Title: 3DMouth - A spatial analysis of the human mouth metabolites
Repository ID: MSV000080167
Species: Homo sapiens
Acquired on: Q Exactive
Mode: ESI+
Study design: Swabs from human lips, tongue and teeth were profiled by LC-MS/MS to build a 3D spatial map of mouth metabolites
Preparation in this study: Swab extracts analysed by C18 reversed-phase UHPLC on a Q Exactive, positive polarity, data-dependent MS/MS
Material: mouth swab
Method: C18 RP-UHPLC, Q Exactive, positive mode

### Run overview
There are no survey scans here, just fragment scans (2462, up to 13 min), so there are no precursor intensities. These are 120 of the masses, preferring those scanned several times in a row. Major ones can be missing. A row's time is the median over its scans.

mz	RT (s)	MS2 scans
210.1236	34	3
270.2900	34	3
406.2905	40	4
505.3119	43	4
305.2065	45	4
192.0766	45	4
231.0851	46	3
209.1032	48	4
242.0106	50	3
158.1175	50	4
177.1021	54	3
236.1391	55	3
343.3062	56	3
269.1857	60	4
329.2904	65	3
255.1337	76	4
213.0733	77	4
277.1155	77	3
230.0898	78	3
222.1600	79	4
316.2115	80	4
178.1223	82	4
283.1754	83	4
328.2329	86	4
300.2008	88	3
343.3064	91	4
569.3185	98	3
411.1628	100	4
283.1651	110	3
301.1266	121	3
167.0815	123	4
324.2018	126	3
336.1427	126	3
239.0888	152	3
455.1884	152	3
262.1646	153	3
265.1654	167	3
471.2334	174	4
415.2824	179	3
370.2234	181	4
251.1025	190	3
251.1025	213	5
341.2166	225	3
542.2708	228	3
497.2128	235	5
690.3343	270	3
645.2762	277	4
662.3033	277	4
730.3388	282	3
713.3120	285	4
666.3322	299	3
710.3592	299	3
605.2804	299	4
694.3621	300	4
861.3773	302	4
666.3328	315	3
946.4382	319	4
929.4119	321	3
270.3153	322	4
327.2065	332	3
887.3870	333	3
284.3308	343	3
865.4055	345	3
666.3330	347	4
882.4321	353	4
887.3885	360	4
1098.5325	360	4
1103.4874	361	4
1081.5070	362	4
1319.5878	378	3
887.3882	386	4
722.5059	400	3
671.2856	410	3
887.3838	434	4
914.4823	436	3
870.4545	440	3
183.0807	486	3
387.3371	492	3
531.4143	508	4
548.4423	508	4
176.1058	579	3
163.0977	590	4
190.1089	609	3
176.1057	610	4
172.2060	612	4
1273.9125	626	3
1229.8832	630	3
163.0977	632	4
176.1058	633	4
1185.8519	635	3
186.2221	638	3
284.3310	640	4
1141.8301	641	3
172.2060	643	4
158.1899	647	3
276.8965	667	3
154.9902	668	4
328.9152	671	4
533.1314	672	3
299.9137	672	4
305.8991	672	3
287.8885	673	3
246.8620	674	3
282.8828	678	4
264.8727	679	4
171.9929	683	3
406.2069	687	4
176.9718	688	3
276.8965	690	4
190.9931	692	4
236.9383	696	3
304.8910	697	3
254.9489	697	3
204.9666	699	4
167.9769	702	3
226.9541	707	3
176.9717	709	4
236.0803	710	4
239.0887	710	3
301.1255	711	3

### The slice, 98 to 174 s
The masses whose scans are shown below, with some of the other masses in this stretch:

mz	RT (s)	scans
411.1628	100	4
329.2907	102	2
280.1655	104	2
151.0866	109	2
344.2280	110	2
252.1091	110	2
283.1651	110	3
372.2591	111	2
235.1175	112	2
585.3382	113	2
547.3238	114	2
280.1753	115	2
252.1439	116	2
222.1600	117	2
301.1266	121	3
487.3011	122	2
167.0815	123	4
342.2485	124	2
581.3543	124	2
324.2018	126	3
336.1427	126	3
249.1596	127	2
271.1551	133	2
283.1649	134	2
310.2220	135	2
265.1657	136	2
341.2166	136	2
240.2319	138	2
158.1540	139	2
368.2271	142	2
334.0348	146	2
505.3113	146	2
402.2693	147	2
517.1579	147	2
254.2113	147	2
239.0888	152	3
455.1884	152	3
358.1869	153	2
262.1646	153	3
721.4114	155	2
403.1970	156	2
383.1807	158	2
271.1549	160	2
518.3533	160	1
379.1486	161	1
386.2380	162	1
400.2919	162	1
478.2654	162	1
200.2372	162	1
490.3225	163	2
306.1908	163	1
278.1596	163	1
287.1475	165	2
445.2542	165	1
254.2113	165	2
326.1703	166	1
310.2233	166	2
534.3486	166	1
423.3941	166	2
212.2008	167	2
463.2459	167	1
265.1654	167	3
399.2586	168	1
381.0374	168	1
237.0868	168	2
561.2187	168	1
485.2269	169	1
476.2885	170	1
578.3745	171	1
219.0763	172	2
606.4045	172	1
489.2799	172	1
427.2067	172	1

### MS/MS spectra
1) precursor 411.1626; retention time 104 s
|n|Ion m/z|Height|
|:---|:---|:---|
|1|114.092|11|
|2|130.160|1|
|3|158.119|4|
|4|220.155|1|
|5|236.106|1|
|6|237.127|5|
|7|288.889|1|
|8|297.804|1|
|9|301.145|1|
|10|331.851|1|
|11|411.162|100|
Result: Likely formula C16H22N6O7 ([M+H]+, ion C16H23N6O7+). This scan alone may not settle the call. Estimated probability 0.73.
Peak formulas, by exact mass:
  m/z 114.092 C6H12NO+
  m/z 158.119 C8H16NO2+
  m/z 411.162 C16H23N6O7+ precursor

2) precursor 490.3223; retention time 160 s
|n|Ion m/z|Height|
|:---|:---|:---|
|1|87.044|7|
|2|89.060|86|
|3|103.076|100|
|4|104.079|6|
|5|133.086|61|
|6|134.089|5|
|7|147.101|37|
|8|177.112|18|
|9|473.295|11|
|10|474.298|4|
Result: Likely COCCOCCOCCOCCOCCOCCOCCOCCOCCOCCO (C21H44O11, [M+NH4]+). Estimated probability 0.75.
Peak formulas, by exact mass:
  m/z 87.044 C4H7O2+
  m/z 89.060 C4H9O2+
  m/z 103.076 C5H11O2+ from *CCOCCOC
  m/z 133.086 C6H13O3+
  m/z 147.101 C7H15O3+ from *CCOCCOCCOC
  m/z 177.112 C8H17O4+
  m/z 473.295 C21H45O11+ (NH3 lost)
Possible structures for C21H44O11 [M+NH4]+ (probability):
  COCCOCCOCCOCCOCCOCCOCCOCCOCCOCCO (75%)
  something else (25%)

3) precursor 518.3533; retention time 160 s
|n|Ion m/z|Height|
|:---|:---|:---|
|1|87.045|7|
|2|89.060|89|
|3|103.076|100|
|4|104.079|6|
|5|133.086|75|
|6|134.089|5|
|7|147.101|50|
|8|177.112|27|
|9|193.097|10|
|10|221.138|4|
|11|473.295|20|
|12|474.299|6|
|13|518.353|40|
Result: Precursor loses C2H7N to 473.295. Small ions: 89.060 C4H9O2+, 87.045 C4H7O2+. Commonly read as 89.060 (polyethylene glycol unit), though other structures fit.

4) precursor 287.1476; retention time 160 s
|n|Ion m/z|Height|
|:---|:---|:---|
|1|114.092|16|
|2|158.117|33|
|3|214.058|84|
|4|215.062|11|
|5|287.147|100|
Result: Best ion formula, uncertain: C13H20N4NaO2+. Another ion of the same compound would help confirm this. Estimated probability 0.66.
Peak formulas, by exact mass:
  m/z 114.092 C6H12NO+
  m/z 158.117 C8H16NO2+
  m/z 214.058 C9H9N3NaO2+ (C4H11N lost)
  m/z 287.147 C13H20N4NaO2+ precursor

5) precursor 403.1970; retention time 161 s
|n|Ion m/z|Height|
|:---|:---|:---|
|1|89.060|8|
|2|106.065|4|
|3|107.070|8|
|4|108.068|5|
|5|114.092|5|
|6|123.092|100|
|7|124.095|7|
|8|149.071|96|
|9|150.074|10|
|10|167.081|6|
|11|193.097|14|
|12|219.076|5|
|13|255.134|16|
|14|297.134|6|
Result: Small ions: 107.070 C4H11O3+, 89.060 C4H9O2+.

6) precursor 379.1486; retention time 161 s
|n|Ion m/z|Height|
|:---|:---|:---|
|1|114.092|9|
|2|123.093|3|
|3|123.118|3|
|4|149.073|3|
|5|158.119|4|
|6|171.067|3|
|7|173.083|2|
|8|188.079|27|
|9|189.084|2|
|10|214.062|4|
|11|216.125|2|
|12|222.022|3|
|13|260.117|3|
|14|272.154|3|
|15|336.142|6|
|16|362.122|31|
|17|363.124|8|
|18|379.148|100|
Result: Best ion formula, uncertain: C17H20N6NaO3+. This scan alone may not settle the call. Estimated probability 0.71.
Peak formulas, by exact mass:
  m/z 114.092 C6H12NO+
  m/z 123.093 C7H11N2+
  m/z 123.118 C9H15+
  m/z 149.073 C8H9N2O+
  m/z 158.119 C8H16NO2+
  m/z 171.067 C9H7N4+
  m/z 216.125 C11H14N5+
  m/z 336.142 C16H19N5NaO2+ (HNCO lost)
  m/z 362.122 C17H17N5NaO3+ (NH3 lost)
  m/z 379.148 C17H20N6NaO3+ precursor

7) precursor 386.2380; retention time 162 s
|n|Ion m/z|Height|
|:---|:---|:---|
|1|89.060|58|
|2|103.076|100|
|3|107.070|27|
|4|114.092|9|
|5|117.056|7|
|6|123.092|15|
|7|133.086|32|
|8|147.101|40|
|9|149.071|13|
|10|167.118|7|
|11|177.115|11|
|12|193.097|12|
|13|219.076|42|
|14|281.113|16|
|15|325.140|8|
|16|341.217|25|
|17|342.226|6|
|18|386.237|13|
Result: Best ion formula, uncertain: C16H36NO9+. Estimated probability 0.61.
Peak formulas, by exact mass:
  m/z 89.060 C4H9O2+
  m/z 103.076 C5H11O2+
  m/z 107.070 C4H11O3+
  m/z 117.056 C5H9O3+
  m/z 133.086 C6H13O3+
  m/z 147.101 C7H15O3+
  m/z 341.217 C15H33O8+ (CH3NO lost)
  m/z 386.237 C16H36NO9+ precursor
Possible structures for C16H32O9 [M+NH4]+ (probability):
  COCCOCCOCCOCCOCCOCCOCCC(=O)O (10%)
  COCCOCCOCCOCCOCCOCCOCCOC=O (5%)
  something else (85%)

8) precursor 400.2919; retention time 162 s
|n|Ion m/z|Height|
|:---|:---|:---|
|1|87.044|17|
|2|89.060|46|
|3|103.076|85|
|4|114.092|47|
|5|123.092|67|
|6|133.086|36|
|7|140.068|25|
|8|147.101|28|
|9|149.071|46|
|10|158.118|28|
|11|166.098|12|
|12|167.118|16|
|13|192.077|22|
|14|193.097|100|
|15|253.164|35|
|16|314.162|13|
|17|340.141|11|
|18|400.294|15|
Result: Small ions: 89.060 C4H9O2+, 87.044 C4H7O2+. Commonly read as 89.060 (polyethylene glycol unit), though other structures fit.

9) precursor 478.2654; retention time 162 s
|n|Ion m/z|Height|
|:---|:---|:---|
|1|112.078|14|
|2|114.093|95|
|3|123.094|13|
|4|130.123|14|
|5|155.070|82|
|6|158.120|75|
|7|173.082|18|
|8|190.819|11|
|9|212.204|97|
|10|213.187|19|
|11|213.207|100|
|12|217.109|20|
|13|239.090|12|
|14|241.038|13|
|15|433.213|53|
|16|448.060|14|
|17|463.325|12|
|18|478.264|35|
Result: Best ion formula, uncertain: C20H41NNaO10+. Another ion of the same compound would help confirm this. Estimated probability 0.88.
Peak formulas, by exact mass:
  m/z 114.093 C6H12NO+
  m/z 130.123 C7H16NO+
  m/z 213.187 C13H25O2+
  m/z 217.109 C10H17O5+
  m/z 478.264 C20H41NNaO10+ precursor

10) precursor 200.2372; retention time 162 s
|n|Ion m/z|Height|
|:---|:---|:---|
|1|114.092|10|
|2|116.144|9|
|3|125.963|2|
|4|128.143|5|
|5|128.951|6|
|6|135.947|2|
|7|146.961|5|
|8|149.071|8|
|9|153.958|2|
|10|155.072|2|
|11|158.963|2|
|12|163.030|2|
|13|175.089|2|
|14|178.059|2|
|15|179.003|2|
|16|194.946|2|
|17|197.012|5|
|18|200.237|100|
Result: Best ion formula, uncertain: C13H30N+.

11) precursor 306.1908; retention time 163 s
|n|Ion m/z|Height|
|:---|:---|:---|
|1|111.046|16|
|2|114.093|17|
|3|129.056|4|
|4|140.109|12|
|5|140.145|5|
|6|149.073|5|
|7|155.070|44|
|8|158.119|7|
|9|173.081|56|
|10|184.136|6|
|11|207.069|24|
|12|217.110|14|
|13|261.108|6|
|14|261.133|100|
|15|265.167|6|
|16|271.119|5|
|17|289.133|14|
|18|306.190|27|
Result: Precursor loses C2H7N to 261.133. Formula candidates: C14H28NO6+, score 0.67. Assuming C14H28NO6+: assigned ions: 265.167 C12H25O6+, 261.133 C12H21O6+, 158.119 C8H16NO2+, 129.056 C6H9O3+, 111.046 C6H7O2+.

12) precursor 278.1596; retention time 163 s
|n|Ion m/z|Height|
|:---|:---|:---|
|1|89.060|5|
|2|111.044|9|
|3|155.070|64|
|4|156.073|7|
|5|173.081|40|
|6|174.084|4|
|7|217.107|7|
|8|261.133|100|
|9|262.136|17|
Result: Tentatively 1,4,7,10-tetraoxacyclohexadecane-11,16-dione, O=C1CCCCC(=O)OCCOCCOCCO1 (C12H20O6, [M+NH4]+). Estimated probability 0.61.
Peak formulas, by exact mass:
  m/z 89.060 C4H9O2+
  m/z 111.044 C6H7O2+
  m/z 217.107 C10H17O5+ (C2H7NO lost)
  m/z 261.133 C12H21O6+ (NH3 lost)
Possible structures for C12H20O6 [M+NH4]+ (probability):
  1,4,7,10-tetraoxacyclohexadecane-11,16-dione, O=C1CCCCC(=O)OCCOCCOCCO1 (61%)
  something else (39%)

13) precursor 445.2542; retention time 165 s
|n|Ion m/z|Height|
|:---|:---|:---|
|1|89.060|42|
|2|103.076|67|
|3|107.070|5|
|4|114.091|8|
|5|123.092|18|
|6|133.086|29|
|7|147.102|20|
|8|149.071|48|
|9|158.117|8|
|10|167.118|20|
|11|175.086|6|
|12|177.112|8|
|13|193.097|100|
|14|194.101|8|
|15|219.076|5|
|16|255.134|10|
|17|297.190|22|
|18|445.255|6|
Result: Small ions: 107.070 C4H11O3+, 89.060 C4H9O2+. Commonly read as 89.060 (polyethylene glycol unit), though other structures fit. Formula candidates: C21H37N2O8+, score 0.09.

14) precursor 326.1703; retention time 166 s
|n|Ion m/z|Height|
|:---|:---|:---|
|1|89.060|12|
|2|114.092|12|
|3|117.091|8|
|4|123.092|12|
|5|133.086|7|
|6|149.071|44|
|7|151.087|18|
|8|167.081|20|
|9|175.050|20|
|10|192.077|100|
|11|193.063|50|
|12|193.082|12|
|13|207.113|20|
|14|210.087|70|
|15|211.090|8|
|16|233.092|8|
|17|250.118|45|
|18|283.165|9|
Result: Best ion formula, uncertain: C15H24N3O5+. Estimated probability 0.65.
Peak formulas, by exact mass:
  m/z 89.060 C4H9O2+
  m/z 114.092 C6H12NO+
  m/z 117.091 C6H13O2+
  m/z 123.092 C7H11N2+
  m/z 133.086 C6H13O3+
  m/z 149.071 C8H9N2O+
  m/z 151.087 C8H11N2O+
  m/z 167.081 C8H11N2O2+
  m/z 175.050 C9H7N2O2+
  m/z 192.077 C9H10N3O2+
  m/z 207.113 C11H15N2O2+
  m/z 210.087 C9H12N3O3+
  m/z 233.092 C12H13N2O3+
  m/z 250.118 C12H16N3O3+ (C3H8O2 lost)
  m/z 283.165 C14H23N2O4+ (HNCO lost)

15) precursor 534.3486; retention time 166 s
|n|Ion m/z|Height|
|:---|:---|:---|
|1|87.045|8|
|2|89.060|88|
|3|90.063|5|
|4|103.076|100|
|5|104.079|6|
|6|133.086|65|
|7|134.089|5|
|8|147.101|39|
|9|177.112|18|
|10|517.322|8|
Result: Likely COCCOCCOCCOCCOCCOCCOCCOCCOCCOCCOCCO (C23H48O12, [M+NH4]+). Estimated probability 0.77. Class: Organooxygen compounds.
Peak formulas, by exact mass:
  m/z 87.045 C4H7O2+
  m/z 89.060 C4H9O2+
  m/z 103.076 C5H11O2+ from *CCOCCOC
  m/z 133.086 C6H13O3+
  m/z 147.101 C7H15O3+ from *CCOCCOCCOC
  m/z 177.112 C8H17O4+
  m/z 517.322 C23H49O12+ (NH3 lost)
Possible structures for C23H48O12 [M+NH4]+ (probability):
  COCCOCCOCCOCCOCCOCCOCCOCCOCCOCCOCCO (77%)
  something else (23%)

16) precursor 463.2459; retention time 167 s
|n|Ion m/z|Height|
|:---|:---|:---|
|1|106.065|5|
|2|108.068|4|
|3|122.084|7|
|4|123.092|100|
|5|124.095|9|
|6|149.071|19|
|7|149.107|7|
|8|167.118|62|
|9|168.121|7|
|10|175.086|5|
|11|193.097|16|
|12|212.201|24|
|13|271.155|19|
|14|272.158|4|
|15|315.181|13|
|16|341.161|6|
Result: Likely formula C25H30N6O3 ([M+H]+, ion C25H31N6O3+). Estimated probability 0.87. Class: Benzene and substituted derivatives.
Peak formulas, by exact mass:
  m/z 106.065 C7H8N+
  m/z 123.092 C7H11N2+
  m/z 149.071 C8H9N2O+
  m/z 149.107 C9H13N2+
  m/z 167.118 C9H15N2O+
  m/z 175.086 C10H11N2O+
  m/z 193.097 C10H13N2O2+
  m/z 271.155 C15H19N4O+
  m/z 315.181 C17H23N4O2+
  m/z 341.161 C18H21N4O3+

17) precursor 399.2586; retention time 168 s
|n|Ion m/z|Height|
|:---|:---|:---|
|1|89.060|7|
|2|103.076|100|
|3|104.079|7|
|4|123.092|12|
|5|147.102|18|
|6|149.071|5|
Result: Tentatively COCCOCCOCCOCCOCCOCCOCCOCCOC (C18H38O9, [M+H]+). Estimated probability 0.57.
Peak formulas, by exact mass:
  m/z 89.060 C4H9O2+
  m/z 103.076 C5H11O2+
  m/z 147.102 C7H15O3+
Possible structures for C18H38O9 [M+H]+ (probability):
  COCCOCCOCCOCCOCCOCCOCCOCCOC (57%)
  something else (43%)

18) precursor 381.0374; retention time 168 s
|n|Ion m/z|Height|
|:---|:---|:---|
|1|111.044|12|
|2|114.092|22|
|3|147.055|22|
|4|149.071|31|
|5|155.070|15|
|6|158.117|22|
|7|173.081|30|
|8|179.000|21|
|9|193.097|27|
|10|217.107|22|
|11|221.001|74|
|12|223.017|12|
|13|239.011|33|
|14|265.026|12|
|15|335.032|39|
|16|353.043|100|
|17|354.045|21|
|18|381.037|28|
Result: Likely metal adduct ion. Estimated probability 0.66.

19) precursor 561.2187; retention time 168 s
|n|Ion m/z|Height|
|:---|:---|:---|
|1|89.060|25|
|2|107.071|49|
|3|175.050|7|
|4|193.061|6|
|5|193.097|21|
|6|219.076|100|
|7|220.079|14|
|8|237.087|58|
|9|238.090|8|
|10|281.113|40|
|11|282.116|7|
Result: Small ions: 107.071 C4H11O3+, 89.060 C4H9O2+. Commonly read as 89.060 (polyethylene glycol unit), though other structures fit.

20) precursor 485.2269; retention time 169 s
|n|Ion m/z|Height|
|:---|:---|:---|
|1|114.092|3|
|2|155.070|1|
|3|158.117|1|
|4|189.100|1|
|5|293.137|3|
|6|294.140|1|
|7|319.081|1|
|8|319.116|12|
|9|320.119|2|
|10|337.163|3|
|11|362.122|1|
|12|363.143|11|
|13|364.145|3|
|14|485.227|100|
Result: Appears at about the same time as scan 16, and together they fit one molecule, C25H30N6O3, as [M+H]+ there and [M+Na]+ here. So this ion is probably C25H30N6NaO3+.
Peak formulas, by exact mass:
  m/z 114.092 C6H12NO+
  m/z 158.117 C8H16NO2+
  m/z 319.116 C16H16N4NaO2+
  m/z 337.163 C17H22N4NaO2+
  m/z 362.122 C17H17N5NaO3+
  m/z 363.143 C18H20N4NaO3+
  m/z 485.227 C25H30N6NaO3+ precursor

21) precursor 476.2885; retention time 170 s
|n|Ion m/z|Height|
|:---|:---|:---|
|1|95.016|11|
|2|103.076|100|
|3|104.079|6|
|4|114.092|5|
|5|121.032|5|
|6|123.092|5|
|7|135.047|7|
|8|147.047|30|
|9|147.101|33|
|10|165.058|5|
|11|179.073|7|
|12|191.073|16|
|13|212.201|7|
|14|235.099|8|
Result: Best ion formula, uncertain: C20H46NO9S+. Estimated probability 0.69.
Peak formulas, by exact mass:
  m/z 95.016 C2H7O2S+
  m/z 103.076 C5H11O2+
  m/z 121.032 C4H9O2S+
  m/z 135.047 C5H11O2S+
  m/z 147.047 C6H11O2S+
  m/z 147.101 C7H15O3+
  m/z 165.058 C6H13O3S+
  m/z 179.073 C7H15O3S+
  m/z 191.073 C8H15O3S+
  m/z 212.201 C13H26NO+
  m/z 235.099 C10H19O4S+

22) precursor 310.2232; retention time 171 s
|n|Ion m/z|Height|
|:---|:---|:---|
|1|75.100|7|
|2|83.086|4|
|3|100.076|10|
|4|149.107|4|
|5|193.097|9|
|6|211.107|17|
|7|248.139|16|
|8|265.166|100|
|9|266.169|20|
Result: Likely formula C14H28O6 ([M+NH4]+, ion C14H32NO6+). This scan alone may not settle the call. Estimated probability 0.74.
Peak formulas, by exact mass:
  m/z 83.086 C6H11+
  m/z 265.166 C12H25O6+ (C2H7N lost)
Possible structures for C14H28O6 [M+NH4]+ (probability):
  C=CCOCCOCCOCCOCCOCCOC (32%)
  something else (68%)

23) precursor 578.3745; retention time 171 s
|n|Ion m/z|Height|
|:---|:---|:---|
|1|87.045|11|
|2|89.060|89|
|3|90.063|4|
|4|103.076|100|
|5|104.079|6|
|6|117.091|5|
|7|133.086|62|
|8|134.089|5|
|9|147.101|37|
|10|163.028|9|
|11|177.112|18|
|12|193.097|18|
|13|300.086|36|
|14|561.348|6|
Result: Tentatively COCCOCCOCCOCCOCCOCCOCCOCCOCCOCCOCCOCCO (C25H52O13, [M+NH4]+). Estimated probability 0.70. Class: Organooxygen compounds.
Peak formulas, by exact mass:
  m/z 87.045 C4H7O2+
  m/z 89.060 C4H9O2+
  m/z 103.076 C5H11O2+
  m/z 117.091 C6H13O2+
  m/z 133.086 C6H13O3+
  m/z 147.101 C7H15O3+
  m/z 177.112 C8H17O4+
  m/z 561.348 C25H53O13+ (NH3 lost)
Possible structures for C25H52O13 [M+NH4]+ (probability):
  COCCOCCOCCOCCOCCOCCOCCOCCOCCOCCOCCOCCO (70%)
  something else (30%)

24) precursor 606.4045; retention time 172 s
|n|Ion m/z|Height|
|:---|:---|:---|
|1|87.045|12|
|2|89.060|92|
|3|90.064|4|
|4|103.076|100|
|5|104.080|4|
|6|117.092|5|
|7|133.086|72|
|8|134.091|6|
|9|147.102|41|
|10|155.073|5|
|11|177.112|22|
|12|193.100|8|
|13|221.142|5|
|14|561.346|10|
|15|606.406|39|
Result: Likely formula C27H56O13 ([M+NH4]+, ion C27H60NO13+). Estimated probability 0.73.
Peak formulas, by exact mass:
  m/z 87.045 C4H7O2+
  m/z 89.060 C4H9O2+
  m/z 103.076 C5H11O2+
  m/z 117.092 C6H13O2+
  m/z 133.086 C6H13O3+
  m/z 147.102 C7H15O3+
  m/z 177.112 C8H17O4+
  m/z 193.100 C15H13+
  m/z 561.346 C25H53O13+ (C2H7N lost)
  m/z 606.406 C27H60NO13+ precursor
Possible structures for C27H56O13 [M+NH4]+ (probability):
  CCOCCOCCOCCOCCOCCOCCOCCOCCOCCOCCOCCOCCOC (40%)
  CCCOCCOCCOCCOCCOCCOCCOCCOCCOCCOCCOCCOCCO (6%)
  something else (54%)

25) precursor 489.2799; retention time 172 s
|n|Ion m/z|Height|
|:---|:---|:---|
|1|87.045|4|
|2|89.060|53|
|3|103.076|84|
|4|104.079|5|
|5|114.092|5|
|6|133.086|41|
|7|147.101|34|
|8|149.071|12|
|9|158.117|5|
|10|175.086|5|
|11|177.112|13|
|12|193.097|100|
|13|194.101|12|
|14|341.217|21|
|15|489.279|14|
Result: Likely formula C23H40N2O9 ([M+H]+, ion C23H41N2O9+). Estimated probability 0.83.
Peak formulas, by exact mass:
  m/z 87.045 C4H7O2+
  m/z 89.060 C4H9O2+
  m/z 103.076 C5H11O2+
  m/z 114.092 C6H12NO+
  m/z 133.086 C6H13O3+
  m/z 147.101 C7H15O3+
  m/z 149.071 C8H9N2O+
  m/z 158.117 C8H16NO2+
  m/z 175.086 C10H11N2O+
  m/z 177.112 C8H17O4+
  m/z 193.097 C10H13N2O2+
  m/z 341.217 C15H33O8+
  m/z 489.279 C23H41N2O9+ precursor

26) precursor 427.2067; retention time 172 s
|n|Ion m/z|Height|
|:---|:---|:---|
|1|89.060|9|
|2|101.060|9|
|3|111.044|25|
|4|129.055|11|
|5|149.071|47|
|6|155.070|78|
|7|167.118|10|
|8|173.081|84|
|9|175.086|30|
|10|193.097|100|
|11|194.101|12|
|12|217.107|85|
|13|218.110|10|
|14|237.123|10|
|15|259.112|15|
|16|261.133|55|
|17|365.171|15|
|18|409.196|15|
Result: Likely formula C20H30N2O8 ([M+H]+, ion C20H31N2O8+). Estimated probability 0.88.
Peak formulas, by exact mass:
  m/z 89.060 C4H9O2+
  m/z 101.060 C5H9O2+
  m/z 111.044 C6H7O2+
  m/z 129.055 C6H9O3+
  m/z 149.071 C8H9N2O+
  m/z 167.118 C9H15N2O+
  m/z 175.086 C10H11N2O+
  m/z 193.097 C10H13N2O2+
  m/z 217.107 C10H17O5+
  m/z 237.123 C12H17N2O3+
  m/z 259.112 C7H19N2O8+
  m/z 261.133 C12H21O6+
  m/z 365.171 C18H25N2O6+ (C2H6O2 lost)
  m/z 409.196 C20H29N2O7+ (H2O lost)

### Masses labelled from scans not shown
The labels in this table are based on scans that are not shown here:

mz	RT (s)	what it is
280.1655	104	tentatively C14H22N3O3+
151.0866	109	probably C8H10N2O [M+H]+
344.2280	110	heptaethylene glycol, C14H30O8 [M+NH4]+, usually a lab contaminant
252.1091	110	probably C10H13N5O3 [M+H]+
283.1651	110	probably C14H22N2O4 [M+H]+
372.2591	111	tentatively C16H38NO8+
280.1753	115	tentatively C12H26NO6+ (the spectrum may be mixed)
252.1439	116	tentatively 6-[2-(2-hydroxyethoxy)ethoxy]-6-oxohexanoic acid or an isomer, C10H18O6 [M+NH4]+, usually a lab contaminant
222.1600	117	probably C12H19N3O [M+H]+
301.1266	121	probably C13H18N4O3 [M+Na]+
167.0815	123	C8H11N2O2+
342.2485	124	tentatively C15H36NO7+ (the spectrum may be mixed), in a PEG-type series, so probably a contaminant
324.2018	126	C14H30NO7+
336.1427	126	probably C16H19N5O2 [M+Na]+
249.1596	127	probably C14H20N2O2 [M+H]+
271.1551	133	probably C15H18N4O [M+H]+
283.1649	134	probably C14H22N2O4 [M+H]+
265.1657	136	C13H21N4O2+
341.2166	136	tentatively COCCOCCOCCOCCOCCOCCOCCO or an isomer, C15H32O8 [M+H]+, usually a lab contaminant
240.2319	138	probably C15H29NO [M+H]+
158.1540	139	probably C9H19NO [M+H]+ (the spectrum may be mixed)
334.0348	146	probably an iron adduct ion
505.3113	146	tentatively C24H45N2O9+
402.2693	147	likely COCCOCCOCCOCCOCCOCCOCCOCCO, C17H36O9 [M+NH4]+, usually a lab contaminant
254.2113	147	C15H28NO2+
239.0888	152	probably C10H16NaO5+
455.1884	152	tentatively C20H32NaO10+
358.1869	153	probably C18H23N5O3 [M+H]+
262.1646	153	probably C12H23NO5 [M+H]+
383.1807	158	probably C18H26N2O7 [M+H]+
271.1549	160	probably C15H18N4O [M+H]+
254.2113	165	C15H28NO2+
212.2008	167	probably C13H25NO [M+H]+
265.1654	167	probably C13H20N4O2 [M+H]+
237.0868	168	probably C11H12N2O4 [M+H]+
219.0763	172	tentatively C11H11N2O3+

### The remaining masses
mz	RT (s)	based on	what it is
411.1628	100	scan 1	probably C16H22N6O7 [M+H]+
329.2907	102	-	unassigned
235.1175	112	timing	probably [M+H]+ of the molecule that gives 252.1439 (C10H18O6), usually a lab contaminant
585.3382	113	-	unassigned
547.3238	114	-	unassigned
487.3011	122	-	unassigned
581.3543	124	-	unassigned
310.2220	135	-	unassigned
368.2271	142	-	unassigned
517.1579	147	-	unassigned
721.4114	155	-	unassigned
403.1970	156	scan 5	unassigned
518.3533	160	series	probably an ethoxylated polymer, one of a series 44.026 Da apart in neutral mass
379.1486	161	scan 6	tentatively C17H20N6NaO3+
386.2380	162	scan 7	tentatively C16H36NO9+
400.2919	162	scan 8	unassigned
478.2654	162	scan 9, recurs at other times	tentatively C20H41NNaO10+ (perhaps background, or a peak's tail)
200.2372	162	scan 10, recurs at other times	tentatively C13H30N+ (perhaps background, or a peak's tail)
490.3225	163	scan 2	likely COCCOCCOCCOCCOCCOCCOCCOCCOCCOCCO, C21H44O11 [M+NH4]+, usually a lab contaminant
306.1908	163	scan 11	unassigned
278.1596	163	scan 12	tentatively 1,4,7,10-tetraoxacyclohexadecane-11,16-dione, C12H20O6 [M+NH4]+, usually a lab contaminant
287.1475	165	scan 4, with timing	probably [M+Na]+ of the molecule that gives 265.1654 (C13H20N4O2)
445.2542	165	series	probably an ethoxylated polymer, one of a series 44.026 Da apart in neutral mass
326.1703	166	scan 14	tentatively C15H24N3O5+
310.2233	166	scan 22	probably C14H28O6 [M+NH4]+
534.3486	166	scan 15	likely COCCOCCOCCOCCOCCOCCOCCOCCOCCOCCOCCO, C23H48O12 [M+NH4]+, usually a lab contaminant
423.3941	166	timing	probably [2M+H]+ of the molecule that gives 212.2008 (C13H25NO)
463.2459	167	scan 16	probably C25H30N6O3 [M+H]+
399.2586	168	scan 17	tentatively COCCOCCOCCOCCOCCOCCOCCOCCOC, C18H38O9 [M+H]+, usually a lab contaminant
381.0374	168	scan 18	probably a metal adduct ion
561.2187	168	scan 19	unassigned
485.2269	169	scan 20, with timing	probably [M+Na]+ of the molecule that gives 463.2459 (C25H30N6O3)
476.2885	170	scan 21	tentatively C20H46NO9S+, in a PEG-type series, so probably a contaminant
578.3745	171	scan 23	tentatively COCCOCCOCCOCCOCCOCCOCCOCCOCCOCCOCCOCCO, C25H52O13 [M+NH4]+, usually a lab contaminant
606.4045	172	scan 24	probably C27H56O13 [M+NH4]+
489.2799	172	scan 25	probably C23H40N2O9 [M+H]+
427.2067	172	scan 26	probably C20H30N2O8 [M+H]+

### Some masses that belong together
- At 116 s, 2 masses probably come from one molecule, tentatively 6-[2-(2-hydroxyethoxy)ethoxy]-6-oxohexanoic acid or an isomer (C10H18O6), usually a lab contaminant: 252.1439 [M+NH4]+ and 235.1175 [M+H]+.
- At 167 s, 2 masses probably come from one molecule, C13H25NO: 212.2008 [M+H]+ and 423.3941 [2M+H]+.
- At 167 s, 2 masses probably come from one molecule, C25H30N6O3: 463.2459 [M+H]+ and 485.2269 [M+Na]+.
- At 167 s, 2 masses probably come from one molecule, C13H20N4O2: 265.1654 [M+H]+ and 287.1475 [M+Na]+.